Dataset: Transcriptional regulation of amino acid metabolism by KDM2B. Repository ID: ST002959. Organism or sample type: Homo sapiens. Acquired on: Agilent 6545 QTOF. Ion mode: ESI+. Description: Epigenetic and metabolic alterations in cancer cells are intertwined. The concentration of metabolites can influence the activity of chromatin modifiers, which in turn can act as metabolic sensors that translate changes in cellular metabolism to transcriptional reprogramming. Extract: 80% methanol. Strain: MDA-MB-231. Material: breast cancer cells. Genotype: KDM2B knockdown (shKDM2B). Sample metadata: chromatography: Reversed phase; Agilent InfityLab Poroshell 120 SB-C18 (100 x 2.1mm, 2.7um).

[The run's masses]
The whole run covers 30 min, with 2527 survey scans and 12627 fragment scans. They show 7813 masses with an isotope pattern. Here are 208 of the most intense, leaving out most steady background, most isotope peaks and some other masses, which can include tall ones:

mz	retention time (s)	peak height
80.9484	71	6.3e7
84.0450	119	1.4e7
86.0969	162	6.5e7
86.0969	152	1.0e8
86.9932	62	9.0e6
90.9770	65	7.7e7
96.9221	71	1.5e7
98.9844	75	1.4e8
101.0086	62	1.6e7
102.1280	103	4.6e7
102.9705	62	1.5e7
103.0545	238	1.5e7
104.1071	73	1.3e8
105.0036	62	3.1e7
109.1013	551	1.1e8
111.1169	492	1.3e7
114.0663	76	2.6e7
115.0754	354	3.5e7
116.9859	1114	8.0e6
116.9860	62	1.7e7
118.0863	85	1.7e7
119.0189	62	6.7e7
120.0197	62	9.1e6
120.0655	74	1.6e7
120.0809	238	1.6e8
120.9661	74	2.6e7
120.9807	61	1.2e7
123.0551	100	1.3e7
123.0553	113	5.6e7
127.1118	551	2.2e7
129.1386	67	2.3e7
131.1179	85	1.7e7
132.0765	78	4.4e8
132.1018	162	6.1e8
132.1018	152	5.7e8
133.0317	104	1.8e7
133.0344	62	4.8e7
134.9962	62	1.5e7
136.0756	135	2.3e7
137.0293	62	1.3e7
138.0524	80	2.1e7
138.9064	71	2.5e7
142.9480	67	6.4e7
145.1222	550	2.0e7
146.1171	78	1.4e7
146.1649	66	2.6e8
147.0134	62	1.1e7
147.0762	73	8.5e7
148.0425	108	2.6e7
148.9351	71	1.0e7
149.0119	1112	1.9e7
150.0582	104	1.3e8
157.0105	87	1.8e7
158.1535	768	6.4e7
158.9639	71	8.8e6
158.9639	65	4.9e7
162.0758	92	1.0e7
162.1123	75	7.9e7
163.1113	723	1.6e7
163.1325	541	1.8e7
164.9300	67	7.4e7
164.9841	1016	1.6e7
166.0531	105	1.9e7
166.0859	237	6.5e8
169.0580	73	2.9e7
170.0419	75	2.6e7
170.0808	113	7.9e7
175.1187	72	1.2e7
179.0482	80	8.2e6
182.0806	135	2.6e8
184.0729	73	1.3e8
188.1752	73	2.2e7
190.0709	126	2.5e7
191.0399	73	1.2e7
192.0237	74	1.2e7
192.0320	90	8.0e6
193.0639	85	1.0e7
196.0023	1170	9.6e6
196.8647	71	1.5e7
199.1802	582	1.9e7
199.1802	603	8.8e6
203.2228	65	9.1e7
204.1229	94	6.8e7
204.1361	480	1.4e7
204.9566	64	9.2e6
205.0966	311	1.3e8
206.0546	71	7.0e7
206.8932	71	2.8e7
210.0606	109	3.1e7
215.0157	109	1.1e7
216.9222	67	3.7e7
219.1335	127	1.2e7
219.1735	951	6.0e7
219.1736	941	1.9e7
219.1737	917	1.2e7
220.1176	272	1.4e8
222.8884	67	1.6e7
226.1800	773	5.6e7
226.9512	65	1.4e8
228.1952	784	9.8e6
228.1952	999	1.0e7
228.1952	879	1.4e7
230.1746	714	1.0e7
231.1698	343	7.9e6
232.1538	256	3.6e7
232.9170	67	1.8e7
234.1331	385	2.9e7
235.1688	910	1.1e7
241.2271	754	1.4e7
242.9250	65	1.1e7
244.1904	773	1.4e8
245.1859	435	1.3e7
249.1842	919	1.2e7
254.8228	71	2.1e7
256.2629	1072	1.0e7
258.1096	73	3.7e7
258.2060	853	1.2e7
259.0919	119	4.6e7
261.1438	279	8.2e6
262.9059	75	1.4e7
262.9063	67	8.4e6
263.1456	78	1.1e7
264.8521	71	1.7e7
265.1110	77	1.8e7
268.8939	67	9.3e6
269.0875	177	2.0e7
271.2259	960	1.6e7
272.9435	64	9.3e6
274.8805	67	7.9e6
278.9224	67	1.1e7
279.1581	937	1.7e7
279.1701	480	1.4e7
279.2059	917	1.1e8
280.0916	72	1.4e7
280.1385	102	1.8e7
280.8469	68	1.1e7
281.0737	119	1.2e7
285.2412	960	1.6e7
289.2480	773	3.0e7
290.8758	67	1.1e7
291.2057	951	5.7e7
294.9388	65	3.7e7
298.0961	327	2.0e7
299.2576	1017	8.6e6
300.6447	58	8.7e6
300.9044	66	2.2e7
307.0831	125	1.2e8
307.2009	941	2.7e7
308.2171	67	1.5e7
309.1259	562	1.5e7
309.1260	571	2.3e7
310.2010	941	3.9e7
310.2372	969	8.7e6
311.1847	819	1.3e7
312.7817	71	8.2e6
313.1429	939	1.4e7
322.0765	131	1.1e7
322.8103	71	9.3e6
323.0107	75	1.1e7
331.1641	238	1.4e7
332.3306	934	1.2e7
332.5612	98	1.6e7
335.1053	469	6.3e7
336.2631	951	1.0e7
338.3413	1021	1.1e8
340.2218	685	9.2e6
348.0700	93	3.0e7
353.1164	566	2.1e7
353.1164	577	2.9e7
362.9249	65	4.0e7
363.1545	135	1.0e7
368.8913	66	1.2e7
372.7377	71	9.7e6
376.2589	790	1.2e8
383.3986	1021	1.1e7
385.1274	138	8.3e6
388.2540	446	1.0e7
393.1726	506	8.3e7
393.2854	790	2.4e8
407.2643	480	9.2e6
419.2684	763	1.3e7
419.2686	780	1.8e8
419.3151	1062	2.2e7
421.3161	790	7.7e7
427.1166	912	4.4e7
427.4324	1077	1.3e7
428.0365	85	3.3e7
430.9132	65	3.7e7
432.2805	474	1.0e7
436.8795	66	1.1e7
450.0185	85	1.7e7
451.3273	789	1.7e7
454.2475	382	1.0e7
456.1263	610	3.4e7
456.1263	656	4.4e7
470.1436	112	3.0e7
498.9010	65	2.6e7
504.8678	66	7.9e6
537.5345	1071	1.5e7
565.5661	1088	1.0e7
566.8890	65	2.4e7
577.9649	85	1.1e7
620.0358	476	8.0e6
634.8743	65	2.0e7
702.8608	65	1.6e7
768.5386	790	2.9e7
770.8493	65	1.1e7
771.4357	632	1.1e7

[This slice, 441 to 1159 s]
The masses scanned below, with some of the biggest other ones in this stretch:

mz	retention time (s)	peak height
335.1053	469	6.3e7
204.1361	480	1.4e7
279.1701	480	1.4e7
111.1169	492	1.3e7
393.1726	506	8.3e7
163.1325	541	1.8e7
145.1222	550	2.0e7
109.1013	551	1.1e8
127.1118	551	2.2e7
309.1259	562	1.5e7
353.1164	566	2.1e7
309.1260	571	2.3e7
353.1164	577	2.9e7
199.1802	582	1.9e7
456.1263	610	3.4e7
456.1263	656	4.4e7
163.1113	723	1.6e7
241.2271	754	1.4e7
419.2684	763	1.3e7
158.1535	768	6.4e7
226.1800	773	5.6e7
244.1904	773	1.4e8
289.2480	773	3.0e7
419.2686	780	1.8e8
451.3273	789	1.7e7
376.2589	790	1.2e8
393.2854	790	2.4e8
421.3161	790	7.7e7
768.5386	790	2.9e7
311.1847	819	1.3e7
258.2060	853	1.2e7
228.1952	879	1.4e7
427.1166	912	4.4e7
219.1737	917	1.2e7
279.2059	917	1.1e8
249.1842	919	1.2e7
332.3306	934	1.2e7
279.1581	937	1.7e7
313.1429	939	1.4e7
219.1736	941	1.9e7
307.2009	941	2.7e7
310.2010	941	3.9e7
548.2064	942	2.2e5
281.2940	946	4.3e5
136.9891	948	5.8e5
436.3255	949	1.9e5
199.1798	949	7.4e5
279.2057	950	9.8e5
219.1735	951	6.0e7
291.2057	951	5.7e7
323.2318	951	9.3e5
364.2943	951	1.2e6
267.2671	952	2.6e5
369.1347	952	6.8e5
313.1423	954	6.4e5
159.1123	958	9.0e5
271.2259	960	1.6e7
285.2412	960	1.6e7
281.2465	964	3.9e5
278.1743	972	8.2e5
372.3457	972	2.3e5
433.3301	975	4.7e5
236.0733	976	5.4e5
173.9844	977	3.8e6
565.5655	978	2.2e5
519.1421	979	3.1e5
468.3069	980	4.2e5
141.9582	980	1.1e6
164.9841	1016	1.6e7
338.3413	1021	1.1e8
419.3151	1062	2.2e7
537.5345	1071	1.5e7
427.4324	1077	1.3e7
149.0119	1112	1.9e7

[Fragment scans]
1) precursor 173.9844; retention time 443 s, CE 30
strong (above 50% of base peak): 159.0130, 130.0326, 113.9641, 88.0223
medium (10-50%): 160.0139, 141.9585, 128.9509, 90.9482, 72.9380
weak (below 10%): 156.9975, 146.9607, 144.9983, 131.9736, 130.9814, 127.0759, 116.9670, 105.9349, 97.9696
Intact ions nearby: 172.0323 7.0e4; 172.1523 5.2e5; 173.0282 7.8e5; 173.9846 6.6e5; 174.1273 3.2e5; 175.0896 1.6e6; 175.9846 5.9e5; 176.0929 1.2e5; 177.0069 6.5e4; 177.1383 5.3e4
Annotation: Likely inorganic or metal-containing ion.

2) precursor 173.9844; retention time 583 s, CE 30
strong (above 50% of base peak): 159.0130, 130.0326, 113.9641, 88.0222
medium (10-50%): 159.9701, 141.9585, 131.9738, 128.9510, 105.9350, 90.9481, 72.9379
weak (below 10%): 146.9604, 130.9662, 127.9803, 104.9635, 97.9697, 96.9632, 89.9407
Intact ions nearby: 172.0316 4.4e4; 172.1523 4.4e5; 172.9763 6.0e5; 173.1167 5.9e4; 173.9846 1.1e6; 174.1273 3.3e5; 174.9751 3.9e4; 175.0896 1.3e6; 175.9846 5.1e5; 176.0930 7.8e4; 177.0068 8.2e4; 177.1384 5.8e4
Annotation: Likely inorganic or metal-containing ion.

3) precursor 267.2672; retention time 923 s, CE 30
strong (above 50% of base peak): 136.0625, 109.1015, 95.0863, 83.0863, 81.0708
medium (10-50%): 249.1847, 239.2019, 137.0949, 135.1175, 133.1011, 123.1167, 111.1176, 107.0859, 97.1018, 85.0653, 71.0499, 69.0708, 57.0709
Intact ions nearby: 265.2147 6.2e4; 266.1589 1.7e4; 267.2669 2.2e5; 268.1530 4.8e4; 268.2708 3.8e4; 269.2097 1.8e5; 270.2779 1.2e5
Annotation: Composition C18H35O+; not identified further. Class: Fatty Acyls.
Peaks: 57.0709 = C4H9+ | 69.0708 = C5H9+ (C13H26O lost) | 71.0499 = C4H7O+ (C14H28 lost) | 81.0708 = C6H9+ (C12H26O lost) | 83.0863 = C6H11+ (C12H24O lost) | 85.0653 = C5H9O+ (C13H26 lost) | 95.0863 = C7H11+ (C11H24O lost) | 97.1018 = C7H13+ (C11H22O lost) | 107.0859 = C8H11+ | 109.1015 = C8H13+ (C10H22O lost) | 111.1176 = C8H15+ (C10H20O lost) | 123.1167 = C9H15+ (C9H20O lost) | 135.1175 = C10H15+

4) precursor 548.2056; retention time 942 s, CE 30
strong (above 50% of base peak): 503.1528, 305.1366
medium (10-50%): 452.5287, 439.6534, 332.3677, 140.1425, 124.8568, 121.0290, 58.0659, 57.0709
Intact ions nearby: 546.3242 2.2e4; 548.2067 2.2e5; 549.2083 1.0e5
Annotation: Formula candidates: C22H34N3O13+ 0.09. Small ions: 58.0659 C3H8N+.

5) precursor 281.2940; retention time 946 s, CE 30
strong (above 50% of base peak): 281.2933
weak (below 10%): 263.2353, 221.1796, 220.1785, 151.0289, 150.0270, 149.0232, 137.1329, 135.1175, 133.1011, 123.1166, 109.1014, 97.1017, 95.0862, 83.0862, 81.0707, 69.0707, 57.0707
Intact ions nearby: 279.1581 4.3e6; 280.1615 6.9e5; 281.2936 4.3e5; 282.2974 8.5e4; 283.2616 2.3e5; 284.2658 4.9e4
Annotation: Small ions: 137.1329 C10H17+, 123.1166 C9H15+, 109.1014 C8H13+, 97.1017 C7H13+, 95.0862 C7H11+, 83.0862 C6H11+, 81.0707 C6H9+, 69.0707 C5H9+, 57.0707 C4H9+.

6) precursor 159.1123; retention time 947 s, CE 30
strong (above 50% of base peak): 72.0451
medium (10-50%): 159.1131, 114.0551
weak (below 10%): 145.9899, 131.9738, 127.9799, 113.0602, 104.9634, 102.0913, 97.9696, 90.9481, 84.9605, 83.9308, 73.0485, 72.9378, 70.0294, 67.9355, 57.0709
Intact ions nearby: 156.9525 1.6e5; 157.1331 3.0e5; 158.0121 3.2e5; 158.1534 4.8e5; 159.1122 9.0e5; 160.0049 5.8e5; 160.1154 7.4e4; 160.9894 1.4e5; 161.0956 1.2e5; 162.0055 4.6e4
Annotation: [M+H]+ of C7H14N2O2; best candidate, uncertain: N,N-dimethylmorpholine-4-carboxamide, CN(C)C(=O)N1CCOCC1.
Peaks: 72.0451 = C3H6NO+ (C4H9NO lost) | 102.0913 = C5H12NO+ (C2H3NO lost) | 114.0551 = C5H8NO2+ (C2H7N lost) | 159.1131 = C7H15N2O2+ (precursor)
Ranked candidates for C7H14N2O2 [M+H]+: N,N-dimethylmorpholine-4-carboxamide, CN(C)C(=O)N1CCOCC1, p=0.55 | not listed, p=0.45

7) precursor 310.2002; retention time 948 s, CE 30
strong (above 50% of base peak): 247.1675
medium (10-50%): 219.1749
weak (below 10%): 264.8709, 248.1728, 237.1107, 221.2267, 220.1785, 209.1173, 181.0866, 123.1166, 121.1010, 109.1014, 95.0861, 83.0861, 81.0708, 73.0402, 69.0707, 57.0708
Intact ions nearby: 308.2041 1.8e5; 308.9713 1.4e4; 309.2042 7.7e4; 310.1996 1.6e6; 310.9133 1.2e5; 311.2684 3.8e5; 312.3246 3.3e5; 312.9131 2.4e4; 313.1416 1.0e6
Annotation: Likely formula C17H24O4 ([M+NH4]+, ion C17H28NO4+).

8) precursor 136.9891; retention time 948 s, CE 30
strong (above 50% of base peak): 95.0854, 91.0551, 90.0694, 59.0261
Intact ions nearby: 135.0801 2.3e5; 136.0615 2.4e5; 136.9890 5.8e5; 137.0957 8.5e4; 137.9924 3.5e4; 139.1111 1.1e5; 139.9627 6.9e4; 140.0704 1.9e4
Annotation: Likely inorganic or metal-containing ion. This scan alone may not settle the call.

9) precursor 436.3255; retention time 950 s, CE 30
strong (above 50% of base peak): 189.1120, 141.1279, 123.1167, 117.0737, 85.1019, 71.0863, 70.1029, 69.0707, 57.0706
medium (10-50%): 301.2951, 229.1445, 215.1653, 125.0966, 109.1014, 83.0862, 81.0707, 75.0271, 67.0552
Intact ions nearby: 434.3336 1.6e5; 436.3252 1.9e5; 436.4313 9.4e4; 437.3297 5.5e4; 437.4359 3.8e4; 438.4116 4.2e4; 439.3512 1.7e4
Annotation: Formula candidates: C22H46NO7+ 0.78. Assuming C22H46NO7+: assigned product ions: 229.1445 C12H21O4+, 215.1653 C12H23O3+, 189.1120 C9H17O4+, 141.1279 C9H17O+, 125.0966 C8H13O+, 123.1167 C9H15+, 109.1014 C8H13+, 85.1019 C6H13+, 83.0862 C6H11+, 81.0707 C6H9+, 71.0863 C5H11+, 69.0707 C5H9+, 67.0552 C5H7+, 57.0706 C4H9+.

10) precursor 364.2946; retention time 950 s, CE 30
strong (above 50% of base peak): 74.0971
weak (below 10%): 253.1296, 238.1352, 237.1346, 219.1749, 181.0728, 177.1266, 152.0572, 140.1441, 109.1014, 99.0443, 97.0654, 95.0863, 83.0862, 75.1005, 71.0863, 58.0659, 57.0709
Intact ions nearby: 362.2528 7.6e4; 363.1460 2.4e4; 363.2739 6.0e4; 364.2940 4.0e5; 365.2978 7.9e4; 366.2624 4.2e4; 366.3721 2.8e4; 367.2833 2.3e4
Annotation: Formula candidates: C21H38N3O2+ 0.53. If right, neutral C21H37N3O2, [M+H]+. Small ions: 74.0971 C4H12N+.

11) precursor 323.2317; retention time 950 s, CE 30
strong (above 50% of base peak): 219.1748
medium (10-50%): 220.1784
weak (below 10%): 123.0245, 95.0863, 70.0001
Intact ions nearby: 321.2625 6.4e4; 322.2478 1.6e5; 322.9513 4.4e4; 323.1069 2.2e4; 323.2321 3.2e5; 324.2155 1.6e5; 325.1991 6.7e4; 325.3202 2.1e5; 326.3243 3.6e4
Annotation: Formula candidates: C18H31N2O3+ 0.68. If right, neutral C18H30N2O3, [M+H]+.

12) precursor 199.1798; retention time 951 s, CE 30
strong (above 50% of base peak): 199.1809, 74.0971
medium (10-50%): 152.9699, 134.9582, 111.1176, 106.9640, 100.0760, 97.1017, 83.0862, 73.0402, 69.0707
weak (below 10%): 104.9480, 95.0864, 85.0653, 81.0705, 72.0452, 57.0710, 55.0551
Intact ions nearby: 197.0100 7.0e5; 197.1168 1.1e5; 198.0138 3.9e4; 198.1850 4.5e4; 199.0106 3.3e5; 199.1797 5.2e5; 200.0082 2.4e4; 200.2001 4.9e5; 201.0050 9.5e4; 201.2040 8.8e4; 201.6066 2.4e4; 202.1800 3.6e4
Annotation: Likely formula C11H22N2O ([M+H]+, ion C11H23N2O+).
Peaks: 55.0551 = C4H7+ (C7H16N2O lost) | 57.0710 = C4H9+ (C7H14N2O lost) | 69.0707 = C5H9+ (C6H14N2O lost) | 72.0452 = C3H6NO+ (C8H17N lost) | 73.0402 = C2H5N2O+ (C9H18 lost) | 74.0971 = C4H12N+ (C7H11NO lost) | 81.0705 = C6H9+ (C5H14N2O lost) | 83.0862 = C6H11+ (C5H12N2O lost) | 85.0653 = C5H9O+ (C6H14N2 lost) | 95.0864 = C7H11+ (C4H12N2O lost) | 97.1017 = C7H13+ (C4H10N2O lost) | 100.0760 = C5H10NO+ (C6H13N lost) | 111.1176 = C8H15+ (C3H8N2O lost) | 199.1809 = C11H23N2O+ (precursor)
Ranked candidates for C11H22N2O [M+H]+: 3-cyclohexyl-1,1-diethylurea, CCN(CC)C(=O)NC1CCCCC1, p=0.10 | not listed, p=0.90

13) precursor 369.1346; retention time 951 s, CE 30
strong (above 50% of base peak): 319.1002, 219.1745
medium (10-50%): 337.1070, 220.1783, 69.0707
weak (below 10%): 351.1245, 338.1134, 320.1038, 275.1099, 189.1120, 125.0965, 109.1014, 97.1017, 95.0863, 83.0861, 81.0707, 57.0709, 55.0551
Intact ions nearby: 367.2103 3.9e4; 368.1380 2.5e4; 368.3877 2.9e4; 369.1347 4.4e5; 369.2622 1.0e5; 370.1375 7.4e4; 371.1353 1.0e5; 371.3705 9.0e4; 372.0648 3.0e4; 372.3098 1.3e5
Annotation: Formula candidates: C18H25O6S+ 0.09. Small ions: 125.0965 C8H13O+, 83.0861 C6H11+, 69.0707 C5H9+.

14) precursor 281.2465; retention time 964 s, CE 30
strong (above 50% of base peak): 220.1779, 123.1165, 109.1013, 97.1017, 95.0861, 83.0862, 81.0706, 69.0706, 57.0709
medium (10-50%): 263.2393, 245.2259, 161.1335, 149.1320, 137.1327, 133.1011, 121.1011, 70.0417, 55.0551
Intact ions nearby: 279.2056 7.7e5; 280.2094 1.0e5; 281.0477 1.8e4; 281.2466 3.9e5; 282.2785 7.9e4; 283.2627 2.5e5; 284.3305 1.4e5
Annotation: Composition C18H33O2+; not identified further.
Peaks: 55.0551 = C4H7+ | 57.0709 = C4H9+ | 69.0706 = C5H9+ | 81.0706 = C6H9+ | 83.0862 = C6H11+ (C12H22O2 lost) | 95.0861 = C7H11+ (C11H22O2 lost) | 97.1017 = C7H13+ (C11H20O2 lost) | 109.1013 = C8H13+ (C10H20O2 lost) | 121.1011 = C9H13+ (C9H20O2 lost) | 123.1165 = C9H15+ (C9H18O2 lost) | 133.1011 = C10H13+ | 137.1327 = C10H17+ (C8H16O2 lost)

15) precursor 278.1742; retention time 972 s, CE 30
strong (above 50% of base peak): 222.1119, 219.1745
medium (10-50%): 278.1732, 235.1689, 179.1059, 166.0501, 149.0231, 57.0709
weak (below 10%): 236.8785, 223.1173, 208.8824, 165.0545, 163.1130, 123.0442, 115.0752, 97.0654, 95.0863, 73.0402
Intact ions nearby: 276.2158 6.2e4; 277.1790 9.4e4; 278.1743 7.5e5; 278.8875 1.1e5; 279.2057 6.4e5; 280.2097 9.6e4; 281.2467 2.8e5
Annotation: Best ion formula, uncertain: C16H24NO3+.
Peaks: 57.0709 = C4H9+ | 123.0442 = C7H7O2+ (C9H17NO lost) | 149.0231 = C8H5O3+ (C8H19N lost) | 163.1130 = C11H15O+ (C5H9NO2 lost) | 165.0545 = C9H9O3+ (C7H15N lost) | 166.0501 = C8H8NO3+ (C8H16 lost) | 219.1745 = C15H23O+ (CHNO2 lost) | 278.1732 = C16H24NO3+ (precursor)

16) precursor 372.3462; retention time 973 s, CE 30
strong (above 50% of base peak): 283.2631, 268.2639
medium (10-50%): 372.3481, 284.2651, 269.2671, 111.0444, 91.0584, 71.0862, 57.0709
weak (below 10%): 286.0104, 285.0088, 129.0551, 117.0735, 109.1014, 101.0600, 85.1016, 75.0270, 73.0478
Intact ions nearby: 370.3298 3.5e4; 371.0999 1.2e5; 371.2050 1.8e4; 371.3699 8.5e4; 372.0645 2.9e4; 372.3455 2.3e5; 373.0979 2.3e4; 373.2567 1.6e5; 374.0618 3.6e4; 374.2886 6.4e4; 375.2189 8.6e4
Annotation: Best ion formula, uncertain: C22H46NO3+.
Peaks: 57.0709 = C4H9+ | 71.0862 = C5H11+ | 85.1016 = C6H13+ | 101.0600 = C5H9O2+ | 109.1014 = C8H13+ | 111.0444 = C6H7O2+ | 129.0551 = C6H9O3+ | 268.2639 = C17H34NO+ (C5H12O2 lost) | 283.2631 = C18H35O2+ (C4H11NO lost) | 372.3481 = C22H46NO3+ (precursor)

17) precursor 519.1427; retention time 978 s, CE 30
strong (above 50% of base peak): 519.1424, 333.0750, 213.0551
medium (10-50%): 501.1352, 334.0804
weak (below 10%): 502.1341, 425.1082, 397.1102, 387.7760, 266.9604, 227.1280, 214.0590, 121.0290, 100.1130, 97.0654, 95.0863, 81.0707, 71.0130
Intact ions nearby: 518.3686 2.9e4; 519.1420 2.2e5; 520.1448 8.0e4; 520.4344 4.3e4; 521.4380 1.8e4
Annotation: Formula candidates: C24H27N2O9S+ 0.12. Losses from the precursor: H2O to 501.1352.

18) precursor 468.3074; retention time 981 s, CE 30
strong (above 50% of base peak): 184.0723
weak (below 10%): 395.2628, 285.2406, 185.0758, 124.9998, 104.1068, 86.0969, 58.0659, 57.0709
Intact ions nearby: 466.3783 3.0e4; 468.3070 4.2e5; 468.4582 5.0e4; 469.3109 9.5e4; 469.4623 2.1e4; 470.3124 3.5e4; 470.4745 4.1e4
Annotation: Best ion formula, uncertain: C22H47NO7P+. This spectrum alone may not be enough to confirm it.

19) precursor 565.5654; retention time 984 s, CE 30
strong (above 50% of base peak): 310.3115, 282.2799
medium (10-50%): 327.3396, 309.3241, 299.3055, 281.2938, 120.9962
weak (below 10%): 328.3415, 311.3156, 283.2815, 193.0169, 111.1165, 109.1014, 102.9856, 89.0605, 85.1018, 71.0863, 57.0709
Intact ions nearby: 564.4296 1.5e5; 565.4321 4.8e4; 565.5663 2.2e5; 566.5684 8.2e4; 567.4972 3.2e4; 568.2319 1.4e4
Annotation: Likely N-[2-(hexadecanoylamino)ethyl]octadecanamide, CCCCCCCCCCCCCCCCCC(=O)NCCNC(=O)CCCCCCCCCCCCCCC or a close isomer (C36H72N2O2, [M+H]+).
Peaks: 71.0863 = C5H11+ | 282.2799 = C18H36NO+ | 299.3055 = C18H39N2O+ | 310.3115 = C20H40NO+

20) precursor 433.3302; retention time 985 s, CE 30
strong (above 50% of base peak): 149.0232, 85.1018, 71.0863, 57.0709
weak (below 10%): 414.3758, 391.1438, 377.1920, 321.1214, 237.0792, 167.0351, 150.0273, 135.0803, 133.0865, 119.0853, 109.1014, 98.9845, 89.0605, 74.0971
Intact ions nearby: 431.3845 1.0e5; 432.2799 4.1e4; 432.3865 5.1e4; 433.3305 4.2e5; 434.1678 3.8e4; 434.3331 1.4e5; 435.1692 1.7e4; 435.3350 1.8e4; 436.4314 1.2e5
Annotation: Likely formula C27H44O4 ([M+H]+, ion C27H45O4+).
Peaks: 57.0709 = C4H9+ | 71.0863 = C5H11+ | 85.1018 = C6H13+ | 149.0232 = C8H5O3+
Ranked candidates for C27H44O4 [M+H]+: CC(C)CCCCCCCOC(=O)c1ccccc1C(=O)OCCCCCCC(C)C, p=0.14 | 2-O-decyl 1-O-nonyl benzene-1,2-dicarboxylate, CCCCCCCCCCOC(=O)c1ccccc1C(=O)OCCCCCCCCC, p=0.09 | not listed, p=0.77

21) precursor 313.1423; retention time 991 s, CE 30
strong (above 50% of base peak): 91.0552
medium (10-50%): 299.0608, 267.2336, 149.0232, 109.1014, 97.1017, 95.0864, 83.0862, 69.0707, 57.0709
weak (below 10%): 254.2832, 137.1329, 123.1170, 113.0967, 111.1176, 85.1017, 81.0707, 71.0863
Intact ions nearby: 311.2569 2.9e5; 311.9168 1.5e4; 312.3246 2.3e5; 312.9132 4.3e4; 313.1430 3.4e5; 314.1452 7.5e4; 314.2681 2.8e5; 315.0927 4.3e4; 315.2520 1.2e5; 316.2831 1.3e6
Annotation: Likely Benzyl butyl phthalate, CCCCOC(=O)c1ccccc1C(=O)OCc1ccccc1 or a close isomer (C19H20O4, [M+H]+).
Peaks: 57.0709 = C4H9+ | 69.0707 = C5H9+ | 71.0863 = C5H11+ | 81.0707 = C6H9+ | 83.0862 = C6H11+ | 85.1017 = C6H13+ | 91.0552 = C7H7+ | 95.0864 = C7H11+ | 97.1017 = C7H13+ | 109.1014 = C8H13+ | 111.1176 = C8H15+ | 113.0967 = C7H13O+ | 123.1170 = C9H15+ (C10H6O4 lost) | 149.0232 = C8H5O3+ (C11H16O lost)

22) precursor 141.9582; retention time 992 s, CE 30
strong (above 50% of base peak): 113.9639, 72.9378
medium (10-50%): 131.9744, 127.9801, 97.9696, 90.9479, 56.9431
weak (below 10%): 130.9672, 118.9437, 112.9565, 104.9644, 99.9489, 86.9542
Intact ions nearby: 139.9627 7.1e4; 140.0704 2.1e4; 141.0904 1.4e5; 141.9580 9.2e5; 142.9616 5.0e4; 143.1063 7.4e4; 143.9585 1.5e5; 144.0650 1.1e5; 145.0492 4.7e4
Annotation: Likely inorganic or metal-containing ion.

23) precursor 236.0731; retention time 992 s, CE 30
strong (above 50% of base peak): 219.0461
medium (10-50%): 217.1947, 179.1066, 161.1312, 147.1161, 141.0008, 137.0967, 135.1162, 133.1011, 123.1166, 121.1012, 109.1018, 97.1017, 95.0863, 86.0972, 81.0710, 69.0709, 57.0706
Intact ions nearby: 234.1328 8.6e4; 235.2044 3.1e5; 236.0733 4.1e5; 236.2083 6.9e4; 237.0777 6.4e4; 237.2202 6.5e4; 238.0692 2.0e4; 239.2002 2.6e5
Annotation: Best ion formula, uncertain: C12H14NO2S+. This scan alone may not settle the call.

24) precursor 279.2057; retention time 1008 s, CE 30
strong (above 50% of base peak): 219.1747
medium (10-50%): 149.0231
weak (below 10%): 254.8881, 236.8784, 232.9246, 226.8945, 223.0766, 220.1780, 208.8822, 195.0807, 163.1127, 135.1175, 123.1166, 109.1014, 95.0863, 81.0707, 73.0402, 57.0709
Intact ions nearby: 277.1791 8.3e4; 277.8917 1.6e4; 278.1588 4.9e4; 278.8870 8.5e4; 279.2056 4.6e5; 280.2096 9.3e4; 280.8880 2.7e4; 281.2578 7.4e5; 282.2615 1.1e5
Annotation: Likely formula C16H26N2O2 ([M+H]+, ion C16H27N2O2+).
Peaks: 57.0709 = C4H9+ | 163.1127 = C11H15O+ (C5H12N2O lost) | 219.1747 = C15H23O+ (CH4N2O lost)
Ranked candidates for C16H26N2O2 [M+H]+: (3,5-ditert-butyl-4-hydroxyphenyl)methylurea, CC(C)(C)c1cc(CNC(N)=O)cc(C(C)(C)C)c1O, p=0.26 | CN(Cc1cc(C(C)(C)C)c(O)c(C(C)(C)C)c1)N=O (in silico), p=0.12 | not listed, p=0.62

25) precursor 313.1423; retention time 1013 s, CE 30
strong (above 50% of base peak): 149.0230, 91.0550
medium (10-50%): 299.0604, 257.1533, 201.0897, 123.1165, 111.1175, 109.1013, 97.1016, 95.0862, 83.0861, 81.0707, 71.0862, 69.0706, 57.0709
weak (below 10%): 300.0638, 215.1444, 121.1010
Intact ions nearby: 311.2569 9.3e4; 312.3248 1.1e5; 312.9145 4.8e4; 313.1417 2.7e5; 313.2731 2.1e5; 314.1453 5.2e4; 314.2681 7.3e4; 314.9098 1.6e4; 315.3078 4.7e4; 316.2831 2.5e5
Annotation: Best ion formula, uncertain: C19H21O4+.
Peaks: 57.0709 = C4H9+ | 69.0706 = C5H9+ | 71.0862 = C5H11+ | 81.0707 = C6H9+ | 83.0861 = C6H11+ | 91.0550 = C7H7+ | 95.0862 = C7H11+ | 97.1016 = C7H13+ | 109.1013 = C8H13+ | 111.1175 = C8H15+ | 121.1010 = C9H13+ (C10H8O4 lost) | 123.1165 = C9H15+ (C10H6O4 lost) | 149.0230 = C8H5O3+ (C11H16O lost) | 215.1444 = C15H19O+ (C4H2O3 lost)
Ranked candidates for C19H20O4 [M+H]+: Benzyl butyl phthalate, CCCCOC(=O)c1ccccc1C(=O)OCc1ccccc1, p=0.18 | 2-(1-phenylpentoxycarbonyl)benzoic acid, CCCCC(OC(=O)c1ccccc1C(=O)O)c1ccccc1, p=0.03 | not listed, p=0.79

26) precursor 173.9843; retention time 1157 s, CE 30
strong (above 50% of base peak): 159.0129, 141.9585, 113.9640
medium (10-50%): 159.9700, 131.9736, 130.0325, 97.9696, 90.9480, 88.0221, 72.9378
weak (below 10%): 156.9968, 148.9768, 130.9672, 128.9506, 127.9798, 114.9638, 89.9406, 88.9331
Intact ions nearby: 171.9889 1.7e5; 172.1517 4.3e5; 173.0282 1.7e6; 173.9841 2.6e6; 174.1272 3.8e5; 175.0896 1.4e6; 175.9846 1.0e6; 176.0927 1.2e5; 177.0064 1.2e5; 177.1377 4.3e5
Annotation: Likely inorganic or metal-containing ion.

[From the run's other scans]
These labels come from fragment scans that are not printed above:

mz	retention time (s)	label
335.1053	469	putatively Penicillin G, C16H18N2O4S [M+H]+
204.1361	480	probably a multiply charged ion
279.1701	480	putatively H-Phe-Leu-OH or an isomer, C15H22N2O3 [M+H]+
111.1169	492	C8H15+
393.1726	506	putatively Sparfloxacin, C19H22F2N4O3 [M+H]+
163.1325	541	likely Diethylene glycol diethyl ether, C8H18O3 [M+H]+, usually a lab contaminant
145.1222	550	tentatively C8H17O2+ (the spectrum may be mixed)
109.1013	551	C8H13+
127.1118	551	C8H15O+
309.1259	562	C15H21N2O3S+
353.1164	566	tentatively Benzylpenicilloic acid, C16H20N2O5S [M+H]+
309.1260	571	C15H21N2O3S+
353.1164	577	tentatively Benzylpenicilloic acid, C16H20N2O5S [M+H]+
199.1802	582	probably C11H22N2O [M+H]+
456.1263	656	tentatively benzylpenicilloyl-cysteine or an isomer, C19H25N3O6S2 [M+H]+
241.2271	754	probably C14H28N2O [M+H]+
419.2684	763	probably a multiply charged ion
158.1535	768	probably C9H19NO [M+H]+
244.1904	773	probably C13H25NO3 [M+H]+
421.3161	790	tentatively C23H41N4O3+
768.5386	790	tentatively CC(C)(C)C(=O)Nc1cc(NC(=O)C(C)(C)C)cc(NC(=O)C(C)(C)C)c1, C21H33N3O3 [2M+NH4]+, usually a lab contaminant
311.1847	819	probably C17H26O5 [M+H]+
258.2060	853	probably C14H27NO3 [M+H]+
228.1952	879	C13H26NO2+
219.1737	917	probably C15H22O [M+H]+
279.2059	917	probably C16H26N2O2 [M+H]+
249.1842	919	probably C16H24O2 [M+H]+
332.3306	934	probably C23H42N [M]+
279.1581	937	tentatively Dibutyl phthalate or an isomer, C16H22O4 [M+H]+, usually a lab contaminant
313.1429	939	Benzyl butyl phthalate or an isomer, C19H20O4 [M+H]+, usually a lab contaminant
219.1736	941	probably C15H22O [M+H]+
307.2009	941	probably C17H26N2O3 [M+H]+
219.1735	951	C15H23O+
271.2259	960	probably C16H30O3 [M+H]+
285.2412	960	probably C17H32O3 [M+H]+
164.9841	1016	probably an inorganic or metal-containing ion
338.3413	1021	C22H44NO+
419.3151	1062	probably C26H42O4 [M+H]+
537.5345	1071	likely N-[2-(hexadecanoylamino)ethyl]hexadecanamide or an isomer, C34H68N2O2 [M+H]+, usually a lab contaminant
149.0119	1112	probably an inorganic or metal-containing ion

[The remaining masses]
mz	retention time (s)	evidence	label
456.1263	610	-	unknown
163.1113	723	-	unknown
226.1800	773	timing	probably [M+H-H2O]+ of the molecule that gives 244.1904 (C13H25NO3)
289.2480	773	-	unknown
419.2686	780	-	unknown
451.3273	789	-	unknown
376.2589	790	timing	probably [M+H]+ of the molecule that gives 768.5386 (C21H33N3O3), usually a lab contaminant
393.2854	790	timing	probably [M+NH4]+ of the molecule that gives 768.5386 (C21H33N3O3), usually a lab contaminant
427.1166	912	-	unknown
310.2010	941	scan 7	probably C17H24O4 [M+NH4]+
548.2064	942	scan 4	unknown
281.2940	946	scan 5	unknown
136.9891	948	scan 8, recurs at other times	probably an inorganic or metal-containing ion (perhaps background, or a peak's tail)
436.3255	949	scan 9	unknown
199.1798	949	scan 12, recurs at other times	probably C11H22N2O [M+H]+ (perhaps background, or a peak's tail)
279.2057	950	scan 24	probably C16H26N2O2 [M+H]+
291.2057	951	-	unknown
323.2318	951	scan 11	unknown
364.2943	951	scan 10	unknown
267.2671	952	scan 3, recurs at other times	C18H35O+ (perhaps background, or a peak's tail)
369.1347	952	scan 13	unknown
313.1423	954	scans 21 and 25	likely Benzyl butyl phthalate or an isomer, C19H20O4 [M+H]+, usually a lab contaminant
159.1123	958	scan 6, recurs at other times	tentatively N,N-dimethylmorpholine-4-carboxamide, C7H14N2O2 [M+H]+ (perhaps background, or a peak's tail)
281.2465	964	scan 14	C18H33O2+
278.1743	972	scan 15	tentatively C16H24NO3+
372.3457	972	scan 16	tentatively C22H46NO3+
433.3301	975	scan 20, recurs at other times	probably C27H44O4 [M+H]+ (perhaps background, or a peak's tail)
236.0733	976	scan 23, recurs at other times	tentatively C12H14NO2S+ (perhaps background, or a peak's tail)
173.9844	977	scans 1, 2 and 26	probably an inorganic or metal-containing ion
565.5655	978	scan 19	likely N-[2-(hexadecanoylamino)ethyl]octadecanamide or an isomer, C36H72N2O2 [M+H]+, usually a lab contaminant
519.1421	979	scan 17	unknown
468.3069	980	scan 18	tentatively C22H47NO7P+
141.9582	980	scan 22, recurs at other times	probably an inorganic or metal-containing ion (perhaps background, or a peak's tail)
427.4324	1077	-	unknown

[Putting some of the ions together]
- At 773 s, 2 masses probably come from one molecule, C13H25NO3: 244.1904 [M+H]+ and 226.1800 [M+H-H2O]+.
- At 790 s, 3 masses probably come from one molecule, tentatively CC(C)(C)C(=O)Nc1cc(NC(=O)C(C)(C)C)cc(NC(=O)C(C)(C)C)c1 (C21H33N3O3), usually a lab contaminant: 768.5386 [2M+NH4]+, 376.2589 [M+H]+ and 393.2854 [M+NH4]+.